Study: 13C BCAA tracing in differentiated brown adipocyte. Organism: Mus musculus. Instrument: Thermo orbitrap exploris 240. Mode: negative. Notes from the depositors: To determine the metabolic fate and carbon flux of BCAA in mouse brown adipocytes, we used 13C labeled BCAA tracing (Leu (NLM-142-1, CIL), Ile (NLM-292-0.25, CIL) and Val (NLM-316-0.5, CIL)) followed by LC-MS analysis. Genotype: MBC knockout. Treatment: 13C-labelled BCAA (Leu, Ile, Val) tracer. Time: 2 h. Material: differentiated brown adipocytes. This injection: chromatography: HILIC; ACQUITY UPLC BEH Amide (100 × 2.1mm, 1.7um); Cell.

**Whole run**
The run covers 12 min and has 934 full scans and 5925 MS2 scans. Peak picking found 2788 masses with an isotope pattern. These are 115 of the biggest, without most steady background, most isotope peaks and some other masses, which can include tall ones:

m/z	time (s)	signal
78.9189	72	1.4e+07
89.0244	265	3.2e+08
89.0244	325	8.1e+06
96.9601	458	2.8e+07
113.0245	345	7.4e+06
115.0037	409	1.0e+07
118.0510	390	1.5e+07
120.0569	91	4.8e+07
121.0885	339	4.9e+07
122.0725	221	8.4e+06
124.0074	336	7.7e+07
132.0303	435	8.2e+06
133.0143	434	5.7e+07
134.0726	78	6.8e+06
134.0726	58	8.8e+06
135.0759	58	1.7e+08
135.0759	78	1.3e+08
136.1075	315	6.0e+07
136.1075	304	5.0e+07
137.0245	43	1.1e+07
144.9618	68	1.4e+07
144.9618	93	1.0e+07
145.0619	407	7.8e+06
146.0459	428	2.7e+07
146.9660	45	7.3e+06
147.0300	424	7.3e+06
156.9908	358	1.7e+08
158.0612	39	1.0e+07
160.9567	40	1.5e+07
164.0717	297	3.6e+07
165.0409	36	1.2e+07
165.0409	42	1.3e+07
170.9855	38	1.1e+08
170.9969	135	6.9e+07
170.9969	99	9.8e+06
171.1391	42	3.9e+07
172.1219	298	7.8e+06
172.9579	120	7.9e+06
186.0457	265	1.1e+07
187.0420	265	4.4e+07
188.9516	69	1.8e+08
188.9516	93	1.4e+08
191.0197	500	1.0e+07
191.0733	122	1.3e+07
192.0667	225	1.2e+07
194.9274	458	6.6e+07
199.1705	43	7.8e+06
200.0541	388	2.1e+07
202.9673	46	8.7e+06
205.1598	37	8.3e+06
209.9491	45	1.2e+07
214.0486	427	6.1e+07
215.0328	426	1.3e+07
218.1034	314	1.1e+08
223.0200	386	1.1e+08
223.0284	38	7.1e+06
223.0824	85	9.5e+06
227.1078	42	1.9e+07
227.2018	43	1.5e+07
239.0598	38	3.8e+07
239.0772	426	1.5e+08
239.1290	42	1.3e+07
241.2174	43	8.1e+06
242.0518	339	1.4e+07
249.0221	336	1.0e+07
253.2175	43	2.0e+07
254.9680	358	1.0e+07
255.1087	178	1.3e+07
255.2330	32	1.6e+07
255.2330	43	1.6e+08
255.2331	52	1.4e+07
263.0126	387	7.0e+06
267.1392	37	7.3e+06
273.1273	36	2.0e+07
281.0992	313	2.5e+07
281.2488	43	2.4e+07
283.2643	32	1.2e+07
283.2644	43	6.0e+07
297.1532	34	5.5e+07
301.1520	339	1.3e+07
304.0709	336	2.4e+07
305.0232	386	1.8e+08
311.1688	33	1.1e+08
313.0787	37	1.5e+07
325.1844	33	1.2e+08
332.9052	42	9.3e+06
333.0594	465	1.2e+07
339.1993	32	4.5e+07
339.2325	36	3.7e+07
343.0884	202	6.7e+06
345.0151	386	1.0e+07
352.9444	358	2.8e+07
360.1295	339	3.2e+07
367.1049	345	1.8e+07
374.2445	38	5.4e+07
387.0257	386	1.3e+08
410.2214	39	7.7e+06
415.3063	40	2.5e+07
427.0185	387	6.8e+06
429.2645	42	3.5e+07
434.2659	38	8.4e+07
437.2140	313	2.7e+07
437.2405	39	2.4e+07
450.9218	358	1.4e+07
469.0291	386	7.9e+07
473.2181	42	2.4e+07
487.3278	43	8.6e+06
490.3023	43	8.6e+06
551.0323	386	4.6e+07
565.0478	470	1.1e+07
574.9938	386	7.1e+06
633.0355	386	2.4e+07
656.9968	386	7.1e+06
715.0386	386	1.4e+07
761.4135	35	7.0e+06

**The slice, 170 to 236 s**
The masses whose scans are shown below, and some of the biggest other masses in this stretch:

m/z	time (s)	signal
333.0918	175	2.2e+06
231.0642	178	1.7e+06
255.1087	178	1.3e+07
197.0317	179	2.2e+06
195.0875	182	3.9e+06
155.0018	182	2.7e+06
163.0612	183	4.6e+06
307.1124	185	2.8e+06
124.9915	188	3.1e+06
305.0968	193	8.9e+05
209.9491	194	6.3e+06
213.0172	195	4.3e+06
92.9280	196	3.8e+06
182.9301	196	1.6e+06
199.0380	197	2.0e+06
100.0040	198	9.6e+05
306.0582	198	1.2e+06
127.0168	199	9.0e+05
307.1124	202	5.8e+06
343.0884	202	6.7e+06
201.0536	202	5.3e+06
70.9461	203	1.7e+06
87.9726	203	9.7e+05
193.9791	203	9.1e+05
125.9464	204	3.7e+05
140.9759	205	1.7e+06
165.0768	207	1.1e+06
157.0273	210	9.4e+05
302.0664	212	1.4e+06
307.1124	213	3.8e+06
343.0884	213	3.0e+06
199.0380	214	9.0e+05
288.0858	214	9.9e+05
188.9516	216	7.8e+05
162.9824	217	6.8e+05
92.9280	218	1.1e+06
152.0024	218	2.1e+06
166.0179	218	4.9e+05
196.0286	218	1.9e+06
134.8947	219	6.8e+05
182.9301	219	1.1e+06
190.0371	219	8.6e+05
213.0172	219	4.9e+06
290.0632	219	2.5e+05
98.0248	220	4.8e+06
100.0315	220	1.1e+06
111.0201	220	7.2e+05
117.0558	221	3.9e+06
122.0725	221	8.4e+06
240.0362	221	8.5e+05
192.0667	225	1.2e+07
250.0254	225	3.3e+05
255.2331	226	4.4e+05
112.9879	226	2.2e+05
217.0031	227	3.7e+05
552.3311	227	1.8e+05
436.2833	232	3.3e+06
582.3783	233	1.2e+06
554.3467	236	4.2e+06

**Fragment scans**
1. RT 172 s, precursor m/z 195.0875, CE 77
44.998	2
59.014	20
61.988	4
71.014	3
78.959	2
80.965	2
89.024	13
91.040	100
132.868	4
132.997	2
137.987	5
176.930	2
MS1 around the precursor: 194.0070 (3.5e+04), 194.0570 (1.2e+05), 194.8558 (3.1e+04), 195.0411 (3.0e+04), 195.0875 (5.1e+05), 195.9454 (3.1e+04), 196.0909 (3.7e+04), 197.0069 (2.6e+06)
Composition C7H15O6-; not identified further.
Peak formulas, by exact mass:
- 91.040: C3H7O3-
- 89.024: C3H5O3-
- 59.014: C2H3O2-
Structure candidates for C7H16O6 [M-H]-, most likely first:
- 20% 3-(2,3-dihydroxypropoxymethoxy)propane-1,2-diol, OCC(O)COCOCC(O)CO
- 5% 2-(1,3-dihydroxypropan-2-yloxymethoxy)propane-1,3-diol, OCC(CO)OCOC(CO)CO
- 75% none of these

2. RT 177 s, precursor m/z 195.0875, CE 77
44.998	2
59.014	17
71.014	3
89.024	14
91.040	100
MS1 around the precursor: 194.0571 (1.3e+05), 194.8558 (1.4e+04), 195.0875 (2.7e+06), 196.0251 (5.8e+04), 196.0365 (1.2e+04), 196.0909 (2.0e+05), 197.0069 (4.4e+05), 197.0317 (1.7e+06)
Composition C7H15O6-; not identified further.
Peak formulas, by exact mass:
- 91.040: C3H7O3-
- 89.024: C3H5O3-
- 59.014: C2H3O2-
Structure candidates for C7H16O6 [M-H]-, most likely first:
- 20% 3-(2,3-dihydroxypropoxymethoxy)propane-1,2-diol, OCC(O)COCOCC(O)CO
- 5% 2-(1,3-dihydroxypropan-2-yloxymethoxy)propane-1,3-diol, OCC(CO)OCOC(CO)CO
- 75% none of these

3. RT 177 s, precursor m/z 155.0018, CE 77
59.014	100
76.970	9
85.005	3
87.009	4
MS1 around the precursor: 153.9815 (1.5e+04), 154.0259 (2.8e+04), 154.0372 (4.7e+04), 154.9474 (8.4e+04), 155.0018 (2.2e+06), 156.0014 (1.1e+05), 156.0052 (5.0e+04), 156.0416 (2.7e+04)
C3H7O5S- fits the precursor's mass; [M-H]- of C3H8O5S. Structure not assigned.
Peak formulas, by exact mass:
- 87.009: C3H3O3-
- 76.970: CHO2S-
- 59.014: C2H3O2-

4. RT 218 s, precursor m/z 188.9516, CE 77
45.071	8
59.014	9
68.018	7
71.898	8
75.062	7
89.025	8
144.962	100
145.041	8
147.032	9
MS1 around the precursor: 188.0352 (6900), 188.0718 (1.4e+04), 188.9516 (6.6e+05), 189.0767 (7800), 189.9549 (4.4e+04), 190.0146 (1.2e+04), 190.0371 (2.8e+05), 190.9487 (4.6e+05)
C7H3Cl2O2-; most likely C7H4Cl2O2 as [M-H]-. No structure assigned. A better scan would help confirm this.
Peak formulas, by exact mass:
- 144.962: C6H3Cl2-
Structure candidates for C7H4Cl2O2 [M-H]-, most likely first:
- 44% 2,4-Dichlorobenzoic acid, O=C(O)c1ccc(Cl)cc1Cl
- 9% 3,4-dichlorobenzoic acid, O=C(O)c1ccc(Cl)c(Cl)c1
- 9% 2,5-dichlorobenzoic acid, O=C(O)c1cc(Cl)ccc1Cl
- 38% none of these

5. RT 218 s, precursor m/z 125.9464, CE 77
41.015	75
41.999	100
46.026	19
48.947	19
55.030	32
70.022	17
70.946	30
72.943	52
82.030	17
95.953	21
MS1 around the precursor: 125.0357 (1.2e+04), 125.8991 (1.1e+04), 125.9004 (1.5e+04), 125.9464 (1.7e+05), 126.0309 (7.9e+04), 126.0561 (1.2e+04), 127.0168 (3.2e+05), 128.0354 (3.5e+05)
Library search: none. No confident formula.

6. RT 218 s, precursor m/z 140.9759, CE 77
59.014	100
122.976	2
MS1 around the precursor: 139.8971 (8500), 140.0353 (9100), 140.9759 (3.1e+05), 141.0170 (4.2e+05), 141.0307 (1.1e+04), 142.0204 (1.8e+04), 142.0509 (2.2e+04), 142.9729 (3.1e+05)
Likely inorganic or metal-containing ion. A better scan would help confirm this. The spectrum may be mixed.

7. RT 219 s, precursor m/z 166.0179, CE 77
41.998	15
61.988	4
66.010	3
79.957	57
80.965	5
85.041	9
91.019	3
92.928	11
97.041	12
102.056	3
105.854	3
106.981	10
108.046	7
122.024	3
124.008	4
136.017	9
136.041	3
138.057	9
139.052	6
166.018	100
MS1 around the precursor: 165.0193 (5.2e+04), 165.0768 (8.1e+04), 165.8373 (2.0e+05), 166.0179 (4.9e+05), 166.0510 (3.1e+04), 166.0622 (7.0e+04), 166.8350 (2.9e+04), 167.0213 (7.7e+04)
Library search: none. No confident formula. Fragments with one fitting formula: 102.056 C4H8NO2-.

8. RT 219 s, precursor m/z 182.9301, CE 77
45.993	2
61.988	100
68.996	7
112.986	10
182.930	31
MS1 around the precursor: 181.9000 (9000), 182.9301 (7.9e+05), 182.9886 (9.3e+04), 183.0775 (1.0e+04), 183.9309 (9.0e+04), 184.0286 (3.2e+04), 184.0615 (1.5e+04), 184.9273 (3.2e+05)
Likely inorganic or metal-containing ion.

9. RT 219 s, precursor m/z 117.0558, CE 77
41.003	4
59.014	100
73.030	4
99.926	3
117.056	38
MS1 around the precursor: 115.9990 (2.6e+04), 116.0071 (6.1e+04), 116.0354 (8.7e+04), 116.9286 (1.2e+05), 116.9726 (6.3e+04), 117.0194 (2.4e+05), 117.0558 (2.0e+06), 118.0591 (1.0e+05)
[M-H]- of C5H10O3; best candidate, uncertain: 3-hydroxyisovaleric acid, CC(C)(O)CC(=O)O.
Peak formulas, by exact mass:
- 117.056: precursor
- 73.030: C3H5O2-
- 59.014: C2H3O2-
- 41.003: C2HO-
Structure candidates for C5H10O3 [M-H]-, most likely first:
- 68% 3-hydroxyisovaleric acid, CC(C)(O)CC(=O)O
- 5% 3-hydroxypentanoic acid, CCC(O)CC(=O)O
- 27% none of these

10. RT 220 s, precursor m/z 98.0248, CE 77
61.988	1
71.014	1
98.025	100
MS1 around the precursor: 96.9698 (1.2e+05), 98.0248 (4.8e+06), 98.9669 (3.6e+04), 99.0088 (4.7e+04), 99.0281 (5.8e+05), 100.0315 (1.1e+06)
Composition C4H4NO2-; not identified further.

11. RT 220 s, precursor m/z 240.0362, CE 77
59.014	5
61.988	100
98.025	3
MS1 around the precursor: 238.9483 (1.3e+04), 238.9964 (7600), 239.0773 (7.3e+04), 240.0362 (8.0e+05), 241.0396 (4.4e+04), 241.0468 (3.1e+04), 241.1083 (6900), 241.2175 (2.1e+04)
Best ion formula, uncertain: C6H10NO9-.
Peak formulas, by exact mass:
- 59.014: C2H3O2-

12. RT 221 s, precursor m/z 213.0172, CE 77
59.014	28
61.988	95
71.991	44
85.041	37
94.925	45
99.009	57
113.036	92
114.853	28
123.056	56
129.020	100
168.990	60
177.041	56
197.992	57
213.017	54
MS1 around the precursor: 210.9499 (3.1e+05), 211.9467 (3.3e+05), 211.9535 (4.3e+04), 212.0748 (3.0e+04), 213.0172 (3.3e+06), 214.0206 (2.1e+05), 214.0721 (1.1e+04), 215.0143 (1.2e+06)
Composition C6H10ClO6-; not identified further. A better scan would help confirm this.

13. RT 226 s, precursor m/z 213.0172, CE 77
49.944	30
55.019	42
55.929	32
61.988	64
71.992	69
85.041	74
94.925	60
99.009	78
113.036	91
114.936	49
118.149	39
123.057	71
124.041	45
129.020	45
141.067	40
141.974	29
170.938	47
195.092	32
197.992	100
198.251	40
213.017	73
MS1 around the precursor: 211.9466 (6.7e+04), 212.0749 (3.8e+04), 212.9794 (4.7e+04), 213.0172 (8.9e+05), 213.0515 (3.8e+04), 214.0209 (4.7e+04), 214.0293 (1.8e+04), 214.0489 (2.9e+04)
Composition C6H10ClO6-; not identified further. A better scan would help confirm this. Some main peaks are unassigned, so the spectrum may be mixed.

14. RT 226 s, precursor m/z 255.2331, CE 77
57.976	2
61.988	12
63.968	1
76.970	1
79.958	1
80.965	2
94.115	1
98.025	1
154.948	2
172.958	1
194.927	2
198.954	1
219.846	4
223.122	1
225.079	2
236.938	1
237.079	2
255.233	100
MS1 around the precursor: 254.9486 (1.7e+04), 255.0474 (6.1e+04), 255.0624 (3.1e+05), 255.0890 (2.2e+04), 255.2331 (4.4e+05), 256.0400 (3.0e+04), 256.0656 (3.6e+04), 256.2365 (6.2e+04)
Best ion formula, uncertain: C16H31O2-. The spectrum may be mixed.

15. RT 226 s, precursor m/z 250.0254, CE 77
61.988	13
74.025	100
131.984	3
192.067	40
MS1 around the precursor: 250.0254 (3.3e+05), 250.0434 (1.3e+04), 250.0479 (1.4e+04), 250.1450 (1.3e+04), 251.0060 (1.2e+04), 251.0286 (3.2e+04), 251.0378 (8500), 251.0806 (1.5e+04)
Composition C10H10ClNNaO3-; not identified further. Another ion of the same compound would help confirm this.
Peak formulas, by exact mass:
- 192.067: C10H10NO3-
- 74.025: C2H4NO2-

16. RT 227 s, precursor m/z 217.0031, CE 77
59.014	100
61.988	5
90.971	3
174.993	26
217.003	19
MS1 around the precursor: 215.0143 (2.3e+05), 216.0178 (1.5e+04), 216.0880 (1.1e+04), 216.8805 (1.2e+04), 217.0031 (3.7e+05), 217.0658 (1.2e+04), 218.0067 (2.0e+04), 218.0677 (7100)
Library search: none. Tentative formulas, best first: C4H11O6P2-, score 0.11. Mass differences fit C2H2O to 174.993. Fragments with one fitting formula: 59.014 C2H3O2-.

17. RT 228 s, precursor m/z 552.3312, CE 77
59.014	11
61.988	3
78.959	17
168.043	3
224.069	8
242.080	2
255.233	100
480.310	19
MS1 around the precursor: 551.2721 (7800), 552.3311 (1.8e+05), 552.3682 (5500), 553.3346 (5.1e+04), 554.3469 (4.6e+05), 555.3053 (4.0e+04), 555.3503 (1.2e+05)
Tentatively the lipid PC 18:0;O (C26H52NO9P, [M-H]-).
Peak formulas, by exact mass:
- 480.310: C23H47NO7P-
- 255.233: C16H31O2-
- 224.069: C7H15NO5P-
- 78.959: O3P-
- 59.014: C2H3O2-

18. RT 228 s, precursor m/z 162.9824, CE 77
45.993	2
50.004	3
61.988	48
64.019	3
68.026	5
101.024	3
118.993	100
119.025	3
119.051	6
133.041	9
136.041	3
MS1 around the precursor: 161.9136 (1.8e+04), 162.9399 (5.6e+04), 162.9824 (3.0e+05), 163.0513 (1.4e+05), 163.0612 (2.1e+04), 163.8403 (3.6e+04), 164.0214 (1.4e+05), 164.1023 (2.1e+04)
Best ion formula, uncertain: C3F5O2-. The spectrum may be mixed.
Peak formulas, by exact mass:
- 118.993: C2F5-

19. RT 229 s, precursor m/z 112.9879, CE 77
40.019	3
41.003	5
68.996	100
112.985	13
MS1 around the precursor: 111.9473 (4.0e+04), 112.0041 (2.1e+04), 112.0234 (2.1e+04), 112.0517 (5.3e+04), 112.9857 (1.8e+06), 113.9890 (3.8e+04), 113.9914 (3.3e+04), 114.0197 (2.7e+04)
C4HO4-; most likely C4H2O4 as [M-H]-. No structure assigned.

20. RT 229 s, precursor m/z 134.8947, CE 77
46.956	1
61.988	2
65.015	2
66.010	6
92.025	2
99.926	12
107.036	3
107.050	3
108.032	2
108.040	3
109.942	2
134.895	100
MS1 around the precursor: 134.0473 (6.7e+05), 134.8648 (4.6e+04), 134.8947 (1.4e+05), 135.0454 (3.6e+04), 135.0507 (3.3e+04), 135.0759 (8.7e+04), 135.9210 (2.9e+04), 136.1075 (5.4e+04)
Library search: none. No confident formula. The spectrum may be mixed.

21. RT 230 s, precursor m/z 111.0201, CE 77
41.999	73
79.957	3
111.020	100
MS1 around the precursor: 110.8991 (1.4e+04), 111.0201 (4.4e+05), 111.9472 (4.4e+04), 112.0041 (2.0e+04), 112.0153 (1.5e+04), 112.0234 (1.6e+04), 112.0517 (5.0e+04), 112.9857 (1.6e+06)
C4H3N2O2-; most likely C4H4N2O2 as [M-H]-. No structure assigned.
Peak formulas, by exact mass:
- 111.020: precursor
- 41.999: CNO-
Structure candidates for C4H4N2O2 [M-H]-, most likely first:
- 10% Uracil, O=c1cc[nH]c(=O)[nH]1
- 90% none of these

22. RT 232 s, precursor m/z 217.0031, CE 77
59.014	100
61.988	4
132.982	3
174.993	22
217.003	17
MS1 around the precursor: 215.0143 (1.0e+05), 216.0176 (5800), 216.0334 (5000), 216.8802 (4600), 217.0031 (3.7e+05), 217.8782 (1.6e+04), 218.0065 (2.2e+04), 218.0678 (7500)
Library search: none. Tentative formulas, best first: C4H11O6P2-, score 0.19. Mass differences fit C2H2O to 174.993. Fragments with one fitting formula: 59.014 C2H3O2-.

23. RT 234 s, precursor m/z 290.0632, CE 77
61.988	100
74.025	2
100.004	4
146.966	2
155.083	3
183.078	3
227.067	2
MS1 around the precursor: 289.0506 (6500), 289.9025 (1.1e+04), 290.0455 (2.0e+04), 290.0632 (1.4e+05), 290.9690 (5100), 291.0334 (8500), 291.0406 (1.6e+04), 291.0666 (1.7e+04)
Formula only (level 4): ion C9H12N3O8-; adduct uncertain.

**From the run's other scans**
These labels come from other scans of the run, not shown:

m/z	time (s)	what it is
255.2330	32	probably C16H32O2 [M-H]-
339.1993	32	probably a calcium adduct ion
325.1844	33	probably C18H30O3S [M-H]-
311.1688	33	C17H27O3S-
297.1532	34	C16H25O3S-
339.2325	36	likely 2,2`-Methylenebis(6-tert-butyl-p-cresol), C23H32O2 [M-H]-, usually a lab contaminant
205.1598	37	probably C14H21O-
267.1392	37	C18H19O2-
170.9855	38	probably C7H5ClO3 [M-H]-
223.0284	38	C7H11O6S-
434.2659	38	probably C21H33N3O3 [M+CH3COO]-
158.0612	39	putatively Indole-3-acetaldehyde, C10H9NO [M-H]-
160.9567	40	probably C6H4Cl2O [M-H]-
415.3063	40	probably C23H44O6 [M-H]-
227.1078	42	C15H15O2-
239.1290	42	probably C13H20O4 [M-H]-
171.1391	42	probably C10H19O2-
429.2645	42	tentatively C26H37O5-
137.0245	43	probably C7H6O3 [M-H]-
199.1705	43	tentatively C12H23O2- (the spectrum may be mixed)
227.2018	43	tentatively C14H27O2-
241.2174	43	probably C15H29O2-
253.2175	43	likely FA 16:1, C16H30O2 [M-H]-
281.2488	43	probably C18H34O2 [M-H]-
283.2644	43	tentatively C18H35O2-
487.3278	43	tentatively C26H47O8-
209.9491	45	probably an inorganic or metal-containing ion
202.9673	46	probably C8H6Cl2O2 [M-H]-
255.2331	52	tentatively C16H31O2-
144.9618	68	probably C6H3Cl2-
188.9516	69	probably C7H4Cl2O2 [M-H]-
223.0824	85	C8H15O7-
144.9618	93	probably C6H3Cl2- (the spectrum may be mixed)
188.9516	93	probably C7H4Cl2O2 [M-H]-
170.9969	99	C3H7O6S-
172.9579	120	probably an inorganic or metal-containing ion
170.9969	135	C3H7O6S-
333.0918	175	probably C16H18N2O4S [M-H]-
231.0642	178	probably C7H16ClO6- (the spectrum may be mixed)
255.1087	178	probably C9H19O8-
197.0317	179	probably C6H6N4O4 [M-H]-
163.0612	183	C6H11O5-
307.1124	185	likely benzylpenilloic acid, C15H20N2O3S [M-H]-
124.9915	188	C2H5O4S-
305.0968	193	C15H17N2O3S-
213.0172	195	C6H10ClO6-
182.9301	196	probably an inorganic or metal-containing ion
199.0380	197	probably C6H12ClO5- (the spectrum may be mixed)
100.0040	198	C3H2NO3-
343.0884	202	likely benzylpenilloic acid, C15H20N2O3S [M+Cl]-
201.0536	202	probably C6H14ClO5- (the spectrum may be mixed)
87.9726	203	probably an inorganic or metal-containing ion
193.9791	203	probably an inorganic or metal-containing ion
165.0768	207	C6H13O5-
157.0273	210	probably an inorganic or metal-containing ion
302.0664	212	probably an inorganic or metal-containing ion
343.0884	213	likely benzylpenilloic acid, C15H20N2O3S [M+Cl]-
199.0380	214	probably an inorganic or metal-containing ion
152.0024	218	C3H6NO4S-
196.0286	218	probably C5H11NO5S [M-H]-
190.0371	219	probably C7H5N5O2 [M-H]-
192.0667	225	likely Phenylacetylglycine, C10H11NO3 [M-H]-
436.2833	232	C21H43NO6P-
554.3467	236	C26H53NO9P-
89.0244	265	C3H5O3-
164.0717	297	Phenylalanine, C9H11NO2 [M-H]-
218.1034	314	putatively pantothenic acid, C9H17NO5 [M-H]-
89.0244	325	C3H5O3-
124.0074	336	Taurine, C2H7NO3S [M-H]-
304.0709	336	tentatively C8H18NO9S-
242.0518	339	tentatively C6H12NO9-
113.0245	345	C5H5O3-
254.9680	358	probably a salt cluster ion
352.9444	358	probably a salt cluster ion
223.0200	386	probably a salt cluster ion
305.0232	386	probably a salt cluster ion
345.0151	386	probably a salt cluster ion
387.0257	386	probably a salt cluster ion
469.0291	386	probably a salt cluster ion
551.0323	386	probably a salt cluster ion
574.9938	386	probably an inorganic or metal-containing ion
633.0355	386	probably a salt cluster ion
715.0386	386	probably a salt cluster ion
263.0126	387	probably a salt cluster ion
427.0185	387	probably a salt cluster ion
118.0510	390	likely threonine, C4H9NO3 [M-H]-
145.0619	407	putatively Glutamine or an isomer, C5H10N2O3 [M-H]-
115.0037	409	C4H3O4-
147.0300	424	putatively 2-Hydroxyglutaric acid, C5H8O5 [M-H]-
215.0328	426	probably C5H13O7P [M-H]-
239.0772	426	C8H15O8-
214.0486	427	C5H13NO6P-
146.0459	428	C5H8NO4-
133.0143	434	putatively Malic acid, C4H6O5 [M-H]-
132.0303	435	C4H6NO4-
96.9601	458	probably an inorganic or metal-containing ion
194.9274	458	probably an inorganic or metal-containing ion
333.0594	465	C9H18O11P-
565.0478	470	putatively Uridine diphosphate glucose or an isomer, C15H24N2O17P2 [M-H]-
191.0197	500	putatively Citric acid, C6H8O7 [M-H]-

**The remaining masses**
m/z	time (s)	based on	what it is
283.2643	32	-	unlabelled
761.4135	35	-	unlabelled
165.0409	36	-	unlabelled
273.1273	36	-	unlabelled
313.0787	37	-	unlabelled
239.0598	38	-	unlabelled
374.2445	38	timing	probably [M-H]- of the molecule that gives 434.2659 (C21H33N3O3)
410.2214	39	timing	probably [M+Cl]- of the molecule that gives 434.2659 (C21H33N3O3)
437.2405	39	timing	probably [M+NO3]- of the molecule that gives 434.2659 (C21H33N3O3)
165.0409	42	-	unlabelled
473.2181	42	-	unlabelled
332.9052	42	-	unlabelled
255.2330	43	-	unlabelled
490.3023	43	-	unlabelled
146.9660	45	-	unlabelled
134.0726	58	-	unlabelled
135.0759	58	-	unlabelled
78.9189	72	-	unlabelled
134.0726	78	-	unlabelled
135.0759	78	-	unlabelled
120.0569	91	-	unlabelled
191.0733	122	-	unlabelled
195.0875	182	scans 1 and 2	C7H15O6-
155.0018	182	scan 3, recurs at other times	probably C3H8O5S [M-H]- (perhaps background, or a peak's tail)
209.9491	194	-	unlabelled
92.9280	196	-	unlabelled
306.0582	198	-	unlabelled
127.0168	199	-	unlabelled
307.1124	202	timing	probably [M-H]- of the molecule that gives 343.0884 (likely benzylpenilloic acid)
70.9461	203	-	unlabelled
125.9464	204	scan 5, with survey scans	probably an isotope peak of 123.9493
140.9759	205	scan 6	probably an inorganic or metal-containing ion
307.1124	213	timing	probably [M-H]- of the molecule that gives 343.0884 (likely benzylpenilloic acid)
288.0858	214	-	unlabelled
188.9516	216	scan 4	probably C7H4Cl2O2 [M-H]-
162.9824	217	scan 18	tentatively C3F5O2- (the spectrum may be mixed)
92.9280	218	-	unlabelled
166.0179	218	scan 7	unlabelled
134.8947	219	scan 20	unlabelled
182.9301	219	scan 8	probably an inorganic or metal-containing ion
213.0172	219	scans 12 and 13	probably C6H10ClO6-
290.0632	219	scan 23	C9H12N3O8-
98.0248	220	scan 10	probably C4H4NO2-
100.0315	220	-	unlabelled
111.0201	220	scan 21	probably C4H4N2O2 [M-H]-
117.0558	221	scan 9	tentatively 3-hydroxyisovaleric acid, C5H10O3 [M-H]-
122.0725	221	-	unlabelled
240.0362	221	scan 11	tentatively C6H10NO9-
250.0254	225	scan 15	probably C10H10ClNNaO3-
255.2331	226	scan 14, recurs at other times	tentatively C16H31O2- (the spectrum may be mixed) (perhaps background, or a peak's tail)
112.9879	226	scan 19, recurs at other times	probably C4H2O4 [M-H]- (perhaps background, or a peak's tail)
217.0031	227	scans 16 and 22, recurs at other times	unlabelled (perhaps background, or a peak's tail)
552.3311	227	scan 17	tentatively PC 18:0;O, C26H52NO9P [M-H]-
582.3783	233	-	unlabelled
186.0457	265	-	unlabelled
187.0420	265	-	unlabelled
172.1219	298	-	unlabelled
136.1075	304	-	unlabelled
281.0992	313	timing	probably [M+NO3]- of the molecule that gives 218.1034 (putatively pantothenic acid)
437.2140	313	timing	probably [2M-H]- of the molecule that gives 218.1034 (putatively pantothenic acid)
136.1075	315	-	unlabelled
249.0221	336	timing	probably [2M-H]- of the molecule that gives 124.0074 (Taurine)
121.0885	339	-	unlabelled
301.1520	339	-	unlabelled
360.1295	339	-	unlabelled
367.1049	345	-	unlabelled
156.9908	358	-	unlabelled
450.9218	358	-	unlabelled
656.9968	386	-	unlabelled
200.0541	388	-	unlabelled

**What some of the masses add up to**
- At 38 s, 4 masses probably come from one molecule, C21H33N3O3: 434.2659 [M+CH3COO]-, 374.2445 [M-H]-, 410.2214 [M+Cl]- and 437.2405 [M+NO3]-.
- At 202 s, 2 masses probably come from one molecule, likely benzylpenilloic acid (C15H20N2O3S): 343.0884 [M+Cl]- and 307.1124 [M-H]-.
- At 213 s, 2 masses probably come from one molecule, likely benzylpenilloic acid (C15H20N2O3S): 343.0884 [M+Cl]- and 307.1124 [M-H]-.
- At 314 s, 3 masses probably come from one molecule, putatively pantothenic acid (C9H17NO5): 218.1034 [M-H]-, 281.0992 [M+NO3]- and 437.2140 [2M-H]-.
- At 336 s, 2 masses probably come from one molecule, Taurine (C2H7NO3S): 124.0074 [M-H]- and 249.0221 [2M-H]-.